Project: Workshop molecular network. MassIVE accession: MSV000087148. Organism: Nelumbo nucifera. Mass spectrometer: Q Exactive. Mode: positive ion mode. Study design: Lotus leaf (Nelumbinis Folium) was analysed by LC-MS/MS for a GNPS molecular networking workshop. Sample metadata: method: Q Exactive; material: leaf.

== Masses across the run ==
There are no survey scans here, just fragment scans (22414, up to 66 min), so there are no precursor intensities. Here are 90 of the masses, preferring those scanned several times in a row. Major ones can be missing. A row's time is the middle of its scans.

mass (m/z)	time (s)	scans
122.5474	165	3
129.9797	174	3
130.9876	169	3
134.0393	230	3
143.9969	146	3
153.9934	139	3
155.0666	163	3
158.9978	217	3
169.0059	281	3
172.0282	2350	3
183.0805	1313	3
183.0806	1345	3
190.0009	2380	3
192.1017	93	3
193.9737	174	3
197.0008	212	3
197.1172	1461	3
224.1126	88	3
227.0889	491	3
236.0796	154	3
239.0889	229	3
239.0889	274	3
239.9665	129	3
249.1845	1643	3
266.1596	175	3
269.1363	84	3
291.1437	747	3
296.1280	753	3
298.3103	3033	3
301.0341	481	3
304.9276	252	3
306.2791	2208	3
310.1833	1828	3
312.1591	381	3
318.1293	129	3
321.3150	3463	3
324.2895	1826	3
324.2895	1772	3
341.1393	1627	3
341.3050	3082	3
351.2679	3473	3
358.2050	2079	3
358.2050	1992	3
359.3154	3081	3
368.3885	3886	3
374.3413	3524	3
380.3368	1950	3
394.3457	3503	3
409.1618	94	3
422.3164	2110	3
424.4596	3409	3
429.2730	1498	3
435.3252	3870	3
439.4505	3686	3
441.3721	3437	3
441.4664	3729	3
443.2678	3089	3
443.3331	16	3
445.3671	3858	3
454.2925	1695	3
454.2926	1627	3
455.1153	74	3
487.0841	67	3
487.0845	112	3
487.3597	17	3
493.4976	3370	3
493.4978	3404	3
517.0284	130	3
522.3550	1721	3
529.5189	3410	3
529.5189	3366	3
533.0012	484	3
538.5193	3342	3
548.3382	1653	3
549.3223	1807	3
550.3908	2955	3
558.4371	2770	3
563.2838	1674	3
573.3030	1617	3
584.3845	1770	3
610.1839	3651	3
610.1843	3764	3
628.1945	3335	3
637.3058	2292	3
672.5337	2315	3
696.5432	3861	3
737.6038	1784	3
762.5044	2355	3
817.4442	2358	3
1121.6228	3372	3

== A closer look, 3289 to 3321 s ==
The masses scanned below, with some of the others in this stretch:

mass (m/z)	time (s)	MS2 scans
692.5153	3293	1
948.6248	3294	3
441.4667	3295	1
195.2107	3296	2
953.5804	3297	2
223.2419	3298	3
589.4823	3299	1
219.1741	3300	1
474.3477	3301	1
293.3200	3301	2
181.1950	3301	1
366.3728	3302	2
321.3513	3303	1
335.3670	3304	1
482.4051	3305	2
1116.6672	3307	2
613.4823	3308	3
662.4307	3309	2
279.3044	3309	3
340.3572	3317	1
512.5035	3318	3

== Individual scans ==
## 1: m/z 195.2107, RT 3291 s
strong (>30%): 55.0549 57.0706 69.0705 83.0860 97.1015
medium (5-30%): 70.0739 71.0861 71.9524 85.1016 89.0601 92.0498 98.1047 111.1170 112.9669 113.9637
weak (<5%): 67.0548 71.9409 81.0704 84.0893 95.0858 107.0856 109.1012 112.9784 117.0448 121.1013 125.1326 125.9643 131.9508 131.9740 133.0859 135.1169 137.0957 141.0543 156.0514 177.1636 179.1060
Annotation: Ion formula C14H27+; adduct and structure open.
Peak assignments:
- 55.0549 C4H7+ (loss of C10H20)
- 57.0706 C4H9+ (loss of C10H18)
- 69.0705 C5H9+ (loss of C9H18)
- 71.0861 C5H11+ (loss of C9H16)
- 81.0704 C6H9+ (loss of C8H18)
- 83.0860 C6H11+ (loss of C8H16)
- 85.1016 C6H13+ (loss of C8H14)
- 97.1015 C7H13+ (loss of C7H14)
- 111.1170 C8H15+ (loss of C6H12)

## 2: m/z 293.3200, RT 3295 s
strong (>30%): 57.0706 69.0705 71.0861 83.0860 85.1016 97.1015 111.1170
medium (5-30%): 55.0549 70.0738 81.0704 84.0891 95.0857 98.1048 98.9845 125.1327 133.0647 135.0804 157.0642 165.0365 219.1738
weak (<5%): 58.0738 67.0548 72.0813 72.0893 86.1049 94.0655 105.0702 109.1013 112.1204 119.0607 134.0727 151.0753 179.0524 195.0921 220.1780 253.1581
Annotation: Ion formula C21H41+; adduct and structure open.
Peak assignments:
- 55.0549 C4H7+
- 57.0706 C4H9+
- 69.0705 C5H9+
- 71.0861 C5H11+
- 81.0704 C6H9+
- 83.0860 C6H11+
- 85.1016 C6H13+
- 95.0857 C7H11+ (loss of C14H30)
- 97.1015 C7H13+ (loss of C14H28)
- 111.1170 C8H15+ (loss of C13H26)
- 125.1327 C9H17+ (loss of C12H24)

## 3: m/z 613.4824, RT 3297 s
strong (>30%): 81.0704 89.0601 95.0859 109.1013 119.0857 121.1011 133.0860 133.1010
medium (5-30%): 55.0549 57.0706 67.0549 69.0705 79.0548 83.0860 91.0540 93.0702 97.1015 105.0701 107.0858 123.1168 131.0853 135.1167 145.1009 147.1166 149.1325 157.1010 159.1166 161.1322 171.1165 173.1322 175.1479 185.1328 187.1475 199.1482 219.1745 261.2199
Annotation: Best ion formula, uncertain: C39H65O5+.
Peak assignments:
- 55.0549 C4H7+
- 57.0706 C4H9+
- 67.0549 C5H7+
- 69.0705 C5H9+
- 79.0548 C6H7+
- 81.0704 C6H9+
- 83.0860 C6H11+
- 91.0540 C7H7+
- 93.0702 C7H9+
- 95.0859 C7H11+
- 97.1015 C7H13+
- 105.0701 C8H9+
- 107.0858 C8H11+
- 109.1013 C8H13+
- 119.0857 C9H11+
- 121.1011 C9H13+
- 123.1168 C9H15+
- 131.0853 C10H11+
- 133.1010 C10H13+
- 135.1167 C10H15+
- 145.1009 C11H13+
- 147.1166 C11H15+
- 149.1325 C11H17+
- 157.1010 C12H13+
- 159.1166 C12H15+
- 161.1322 C12H17+
- 171.1165 C13H15+
- 173.1322 C13H17+
- 175.1479 C13H19+
- 185.1328 C14H17+
- 187.1475 C14H19+
- 199.1482 C15H19+
- 219.1745 C15H23O+

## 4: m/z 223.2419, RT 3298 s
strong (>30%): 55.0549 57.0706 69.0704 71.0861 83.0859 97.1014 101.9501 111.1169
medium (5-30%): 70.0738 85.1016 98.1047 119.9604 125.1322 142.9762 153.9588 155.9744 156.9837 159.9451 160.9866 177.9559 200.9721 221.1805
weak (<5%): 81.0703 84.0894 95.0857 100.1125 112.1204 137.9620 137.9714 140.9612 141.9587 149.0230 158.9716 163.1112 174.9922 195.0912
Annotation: Ion formula C16H31+; adduct and structure open.
Peak assignments:
- 55.0549 C4H7+ (loss of C12H24)
- 57.0706 C4H9+ (loss of C12H22)
- 69.0704 C5H9+ (loss of C11H22)
- 71.0861 C5H11+ (loss of C11H20)
- 81.0703 C6H9+ (loss of C10H22)
- 83.0859 C6H11+ (loss of C10H20)
- 85.1016 C6H13+ (loss of C10H18)
- 97.1014 C7H13+ (loss of C9H18)
- 111.1169 C8H15+ (loss of C8H16)
- 125.1322 C9H17+ (loss of C7H14)

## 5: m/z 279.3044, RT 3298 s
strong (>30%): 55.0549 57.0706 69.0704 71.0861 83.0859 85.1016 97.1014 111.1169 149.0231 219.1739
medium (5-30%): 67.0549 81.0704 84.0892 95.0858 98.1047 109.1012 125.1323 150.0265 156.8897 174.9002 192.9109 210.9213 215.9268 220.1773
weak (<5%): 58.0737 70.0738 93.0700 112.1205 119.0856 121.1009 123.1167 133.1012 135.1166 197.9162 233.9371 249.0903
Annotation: Ion formula C20H39+; adduct and structure open.
Peak assignments:
- 55.0549 C4H7+
- 57.0706 C4H9+
- 67.0549 C5H7+
- 69.0704 C5H9+
- 71.0861 C5H11+
- 81.0704 C6H9+ (loss of C14H30)
- 83.0859 C6H11+ (loss of C14H28)
- 85.1016 C6H13+ (loss of C14H26)
- 95.0858 C7H11+ (loss of C13H28)
- 97.1014 C7H13+ (loss of C13H26)
- 109.1012 C8H13+ (loss of C12H26)
- 111.1169 C8H15+ (loss of C12H24)
- 125.1323 C9H17+ (loss of C11H22)

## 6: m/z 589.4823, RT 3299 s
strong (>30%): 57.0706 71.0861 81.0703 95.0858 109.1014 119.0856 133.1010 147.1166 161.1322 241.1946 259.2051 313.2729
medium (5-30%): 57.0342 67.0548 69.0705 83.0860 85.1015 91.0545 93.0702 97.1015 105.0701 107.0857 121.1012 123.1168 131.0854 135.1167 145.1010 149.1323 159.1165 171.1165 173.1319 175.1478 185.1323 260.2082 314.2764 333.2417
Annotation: Ion C37H65O5+, likely [M+H]+ of C37H64O5; structure open. Likely class: Glycerolipids.
Peak assignments:
- 57.0342 C3H5O+
- 57.0706 C4H9+
- 67.0548 C5H7+
- 69.0705 C5H9+
- 71.0861 C5H11+
- 81.0703 C6H9+
- 83.0860 C6H11+
- 85.1015 C6H13+
- 91.0545 C7H7+
- 93.0702 C7H9+
- 95.0858 C7H11+
- 97.1015 C7H13+
- 105.0701 C8H9+
- 107.0857 C8H11+
- 109.1014 C8H13+
- 119.0856 C9H11+
- 121.1012 C9H13+
- 123.1168 C9H15+
- 131.0854 C10H11+
- 133.1010 C10H13+
- 135.1167 C10H15+
- 145.1010 C11H13+
- 147.1166 C11H15+
- 149.1323 C11H17+
- 159.1165 C12H15+
- 161.1322 C12H17+
- 171.1165 C13H15+
- 173.1319 C13H17+
- 175.1478 C13H19+
- 185.1323 C14H17+
- 241.1946 C18H25+
- 259.2051 C18H27O+

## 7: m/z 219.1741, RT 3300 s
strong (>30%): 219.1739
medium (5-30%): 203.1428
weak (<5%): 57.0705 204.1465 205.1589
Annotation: Ion formula C15H23O+; adduct and structure open. May be an in-source fragment.
Peak assignments:
- 57.0705 C4H9+ (loss of C11H14O)
- 203.1428 C14H19O+ (loss of CH4)
- 205.1589 C14H21O+ (loss of CH2)
- 219.1739 precursor

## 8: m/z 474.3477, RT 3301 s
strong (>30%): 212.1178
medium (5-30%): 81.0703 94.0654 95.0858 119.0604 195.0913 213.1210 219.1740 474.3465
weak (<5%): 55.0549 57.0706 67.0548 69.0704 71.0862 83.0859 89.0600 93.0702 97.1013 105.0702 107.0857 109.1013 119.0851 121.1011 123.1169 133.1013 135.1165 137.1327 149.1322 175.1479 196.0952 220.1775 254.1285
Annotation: Small ions: 119.0604 C7H7N2+, 95.0858 C7H11+, 94.0654 C6H8N+, 81.0703 C6H9+.

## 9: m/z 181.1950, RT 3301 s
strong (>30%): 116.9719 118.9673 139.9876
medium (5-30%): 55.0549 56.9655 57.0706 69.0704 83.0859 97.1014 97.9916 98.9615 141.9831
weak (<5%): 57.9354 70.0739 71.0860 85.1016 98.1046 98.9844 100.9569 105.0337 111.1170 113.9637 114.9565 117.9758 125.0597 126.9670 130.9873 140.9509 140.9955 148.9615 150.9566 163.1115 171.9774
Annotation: Best ion formula, uncertain: C13H25+. Some main peaks are unassigned, so the spectrum may be mixed.

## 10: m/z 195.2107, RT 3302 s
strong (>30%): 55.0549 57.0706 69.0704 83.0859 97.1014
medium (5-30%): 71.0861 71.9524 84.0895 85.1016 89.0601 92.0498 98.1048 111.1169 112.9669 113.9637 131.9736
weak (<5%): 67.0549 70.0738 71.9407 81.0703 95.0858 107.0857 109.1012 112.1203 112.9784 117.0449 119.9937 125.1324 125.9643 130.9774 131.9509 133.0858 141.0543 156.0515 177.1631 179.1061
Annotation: Ion formula C14H27+; adduct and structure open.
Peak assignments:
- 55.0549 C4H7+ (loss of C10H20)
- 57.0706 C4H9+ (loss of C10H18)
- 69.0704 C5H9+ (loss of C9H18)
- 71.0861 C5H11+ (loss of C9H16)
- 81.0703 C6H9+ (loss of C8H18)
- 83.0859 C6H11+ (loss of C8H16)
- 85.1016 C6H13+ (loss of C8H14)
- 95.0858 C7H11+ (loss of C7H16)
- 97.1014 C7H13+ (loss of C7H14)
- 111.1169 C8H15+ (loss of C6H12)

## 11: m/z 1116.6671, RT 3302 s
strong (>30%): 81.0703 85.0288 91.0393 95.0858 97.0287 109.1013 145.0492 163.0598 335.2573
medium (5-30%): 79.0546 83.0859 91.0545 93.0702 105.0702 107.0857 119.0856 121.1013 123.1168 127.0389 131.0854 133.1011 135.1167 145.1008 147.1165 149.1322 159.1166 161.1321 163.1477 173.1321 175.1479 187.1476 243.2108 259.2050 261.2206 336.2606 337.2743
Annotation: Small ions: 159.1166 C12H15+, 149.1322 C11H17+, 147.1165 C11H15+, 135.1167 C10H15+, 133.1011 C10H13+, 131.0854 C10H11+, 127.0389 C6H7O3+, 123.1168 C9H15+, 121.1013 C9H13+, 119.0856 C9H11+, 109.1013 C8H13+, 107.0857 C8H11+, 105.0702 C8H9+, 97.0287 C5H5O2+, 95.0858 C7H11+, 93.0702 C7H9+, 91.0545 C7H7+, 91.0393 C3H7O3+, 85.0288 C4H5O2+, 83.0859 C6H11+, 81.0703 C6H9+, 79.0546 C6H7+.

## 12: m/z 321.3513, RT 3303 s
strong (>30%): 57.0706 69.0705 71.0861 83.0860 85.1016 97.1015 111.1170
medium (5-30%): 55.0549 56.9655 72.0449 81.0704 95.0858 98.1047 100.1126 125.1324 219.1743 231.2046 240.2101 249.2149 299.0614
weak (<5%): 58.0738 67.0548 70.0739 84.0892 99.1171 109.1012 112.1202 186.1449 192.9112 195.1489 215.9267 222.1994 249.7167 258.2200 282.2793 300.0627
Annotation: Best ion formula, uncertain: C23H45+.
Peak assignments:
- 55.0549 C4H7+
- 57.0706 C4H9+
- 69.0705 C5H9+
- 71.0861 C5H11+
- 81.0704 C6H9+
- 83.0860 C6H11+
- 85.1016 C6H13+
- 95.0858 C7H11+
- 97.1015 C7H13+
- 111.1170 C8H15+
- 125.1324 C9H17+ (loss of C14H28)

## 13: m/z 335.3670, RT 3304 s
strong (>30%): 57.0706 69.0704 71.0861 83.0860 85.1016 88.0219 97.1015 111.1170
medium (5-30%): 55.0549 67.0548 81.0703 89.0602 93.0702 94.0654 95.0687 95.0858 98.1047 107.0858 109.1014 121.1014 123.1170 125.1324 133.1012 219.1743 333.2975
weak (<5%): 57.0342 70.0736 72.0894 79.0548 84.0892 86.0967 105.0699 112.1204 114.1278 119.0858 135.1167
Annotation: Best ion formula, uncertain: C24H47+.
Peak assignments:
- 55.0549 C4H7+
- 57.0706 C4H9+
- 67.0548 C5H7+
- 69.0704 C5H9+
- 71.0861 C5H11+
- 81.0703 C6H9+
- 83.0860 C6H11+
- 85.1016 C6H13+
- 95.0858 C7H11+
- 97.1015 C7H13+
- 109.1014 C8H13+
- 111.1170 C8H15+
- 123.1170 C9H15+
- 125.1324 C9H17+

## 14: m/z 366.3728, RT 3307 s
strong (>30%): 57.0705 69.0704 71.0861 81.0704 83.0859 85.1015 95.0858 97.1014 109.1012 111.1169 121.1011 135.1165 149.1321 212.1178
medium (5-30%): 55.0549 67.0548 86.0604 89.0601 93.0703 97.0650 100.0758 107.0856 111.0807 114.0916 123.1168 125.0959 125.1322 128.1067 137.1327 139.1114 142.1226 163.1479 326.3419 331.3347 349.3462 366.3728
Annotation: Ion C24H48NO+, likely [M+H]+ of C24H47NO; structure open. Likely class: Fatty Acyls.
Peak assignments:
- 55.0549 C4H7+
- 57.0705 C4H9+
- 67.0548 C5H7+
- 69.0704 C5H9+
- 71.0861 C5H11+
- 81.0704 C6H9+
- 83.0859 C6H11+
- 85.1015 C6H13+
- 86.0604 C4H8NO+
- 93.0703 C7H9+
- 95.0858 C7H11+
- 97.0650 C6H9O+
- 97.1014 C7H13+
- 100.0758 C5H10NO+
- 107.0856 C8H11+
- 109.1012 C8H13+
- 111.0807 C7H11O+
- 111.1169 C8H15+
- 114.0916 C6H12NO+
- 121.1011 C9H13+
- 123.1168 C9H15+
- 125.0959 C8H13O+
- 125.1322 C9H17+
- 128.1067 C7H14NO+
- 135.1165 C10H15+
- 137.1327 C10H17+
- 139.1114 C9H15O+
- 142.1226 C8H16NO+
- 149.1321 C11H17+
- 163.1479 C12H19+
- 326.3419 C21H44NO+ (loss of C3H4)
- 349.3462 C24H45O+ (loss of NH3)
- 366.3728 precursor

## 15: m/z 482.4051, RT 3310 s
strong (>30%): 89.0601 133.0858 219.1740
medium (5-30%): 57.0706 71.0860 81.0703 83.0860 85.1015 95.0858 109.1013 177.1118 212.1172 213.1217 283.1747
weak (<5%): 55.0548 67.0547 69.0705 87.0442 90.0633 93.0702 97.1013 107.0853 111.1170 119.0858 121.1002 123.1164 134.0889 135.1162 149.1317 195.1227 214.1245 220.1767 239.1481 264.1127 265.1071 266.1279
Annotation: Ion C25H56NO7+, likely [M+NH4]+ of C25H52O7; structure open. Likely class: Organooxygen compounds.
Possible structures for C25H52O7 [M+NH4]+ (probability):
- CCCCCCCCCCCCCOCCOCCOCCOCCOCCOCCO, p=21%
- CCCCCCCCCCCC(C)OCCOCCOCCOCCOCCOCCO (in silico), p=12%
- CC(C)CCCCCCCCCCOCCOCCOCCOCCOCCOCCO, p=3%
- not listed, p=64%
Peak assignments:
- 57.0706 C4H9+
- 69.0705 C5H9+
- 71.0860 C5H11+
- 81.0703 C6H9+
- 83.0860 C6H11+
- 85.1015 C6H13+
- 95.0858 C7H11+
- 97.1013 C7H13+
- 109.1013 C8H13+
- 219.1740 C15H23O+
- 283.1747 C12H27O7+ (loss of C13H29N)

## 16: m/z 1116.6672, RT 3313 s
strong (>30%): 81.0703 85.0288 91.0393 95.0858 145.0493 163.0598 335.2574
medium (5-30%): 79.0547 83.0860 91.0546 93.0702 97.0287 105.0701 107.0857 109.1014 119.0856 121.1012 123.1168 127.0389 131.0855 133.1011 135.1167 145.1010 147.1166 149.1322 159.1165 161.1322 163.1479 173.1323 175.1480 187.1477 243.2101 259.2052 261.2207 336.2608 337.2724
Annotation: Small ions: 173.1323 C13H17+, 163.1479 C12H19+, 161.1322 C12H17+, 149.1322 C11H17+, 147.1166 C11H15+, 145.1010 C11H13+, 135.1167 C10H15+, 133.1011 C10H13+, 131.0855 C10H11+, 127.0389 C6H7O3+, 123.1168 C9H15+, 121.1012 C9H13+, 119.0856 C9H11+, 109.1014 C8H13+, 107.0857 C8H11+, 105.0701 C8H9+, 97.0287 C5H5O2+, 95.0858 C7H11+, 93.0702 C7H9+, 91.0546 C7H7+, 91.0393 C3H7O3+, 85.0288 C4H5O2+, 83.0860 C6H11+, 81.0703 C6H9+, 79.0547 C6H7+.

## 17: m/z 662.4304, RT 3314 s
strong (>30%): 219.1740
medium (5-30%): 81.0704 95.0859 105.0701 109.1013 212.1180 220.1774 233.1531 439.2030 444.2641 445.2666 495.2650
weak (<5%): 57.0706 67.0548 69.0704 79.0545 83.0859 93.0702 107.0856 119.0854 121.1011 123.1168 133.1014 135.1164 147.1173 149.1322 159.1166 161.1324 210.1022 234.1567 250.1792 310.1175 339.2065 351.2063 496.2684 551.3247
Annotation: Small ions: 109.1013 C8H13+, 105.0701 C8H9+, 95.0859 C7H11+, 81.0704 C6H9+.

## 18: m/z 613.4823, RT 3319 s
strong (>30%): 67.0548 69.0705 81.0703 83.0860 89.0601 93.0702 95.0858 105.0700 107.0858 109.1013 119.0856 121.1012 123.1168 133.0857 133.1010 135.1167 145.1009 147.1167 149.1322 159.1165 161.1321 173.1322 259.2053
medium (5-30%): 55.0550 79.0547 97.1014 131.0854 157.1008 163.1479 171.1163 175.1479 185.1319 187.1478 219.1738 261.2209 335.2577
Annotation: Best ion formula, uncertain: C39H65O5+.
Peak assignments:
- 55.0550 C4H7+
- 67.0548 C5H7+
- 69.0705 C5H9+
- 79.0547 C6H7+
- 81.0703 C6H9+
- 83.0860 C6H11+
- 93.0702 C7H9+
- 95.0858 C7H11+
- 97.1014 C7H13+
- 105.0700 C8H9+
- 107.0858 C8H11+
- 109.1013 C8H13+
- 119.0856 C9H11+
- 121.1012 C9H13+
- 123.1168 C9H15+
- 131.0854 C10H11+
- 133.1010 C10H13+
- 135.1167 C10H15+
- 145.1009 C11H13+
- 147.1167 C11H15+
- 149.1322 C11H17+
- 157.1008 C12H13+
- 159.1165 C12H15+
- 161.1321 C12H17+
- 163.1479 C12H19+
- 171.1163 C13H15+
- 173.1322 C13H17+
- 175.1479 C13H19+
- 185.1319 C14H17+
- 187.1478 C14H19+
- 219.1738 C15H23O+
- 259.2053 C18H27O+
- 261.2209 C18H29O+
- 335.2577 C21H35O3+

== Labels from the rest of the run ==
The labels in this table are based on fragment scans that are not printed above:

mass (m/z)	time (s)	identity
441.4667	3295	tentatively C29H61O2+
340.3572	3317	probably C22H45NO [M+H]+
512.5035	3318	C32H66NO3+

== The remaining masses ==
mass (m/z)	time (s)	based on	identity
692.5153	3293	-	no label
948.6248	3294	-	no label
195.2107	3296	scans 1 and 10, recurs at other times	C14H27+ (perhaps background, or a peak's tail)
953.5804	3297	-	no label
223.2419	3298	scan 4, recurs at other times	C16H31+ (perhaps background, or a peak's tail)
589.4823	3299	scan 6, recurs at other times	probably C37H64O5 [M+H]+ (perhaps background, or a peak's tail)
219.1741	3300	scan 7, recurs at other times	C15H23O+ (perhaps background, or a peak's tail)
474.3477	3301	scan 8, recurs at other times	no label (perhaps background, or a peak's tail)
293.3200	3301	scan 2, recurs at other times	C21H41+ (perhaps background, or a peak's tail)
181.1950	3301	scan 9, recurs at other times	tentatively C13H25+ (the spectrum may be mixed) (perhaps background, or a peak's tail)
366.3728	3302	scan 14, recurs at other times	probably C24H47NO [M+H]+ (perhaps background, or a peak's tail)
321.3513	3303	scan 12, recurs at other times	tentatively C23H45+ (perhaps background, or a peak's tail)
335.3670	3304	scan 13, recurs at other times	tentatively C24H47+ (perhaps background, or a peak's tail)
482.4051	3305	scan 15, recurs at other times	probably C25H52O7 [M+NH4]+ (perhaps background, or a peak's tail)
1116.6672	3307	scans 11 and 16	no label
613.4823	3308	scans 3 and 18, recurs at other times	tentatively C39H65O5+ (perhaps background, or a peak's tail)
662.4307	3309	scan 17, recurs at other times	no label (perhaps background, or a peak's tail)
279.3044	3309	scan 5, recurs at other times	C20H39+ (perhaps background, or a peak's tail)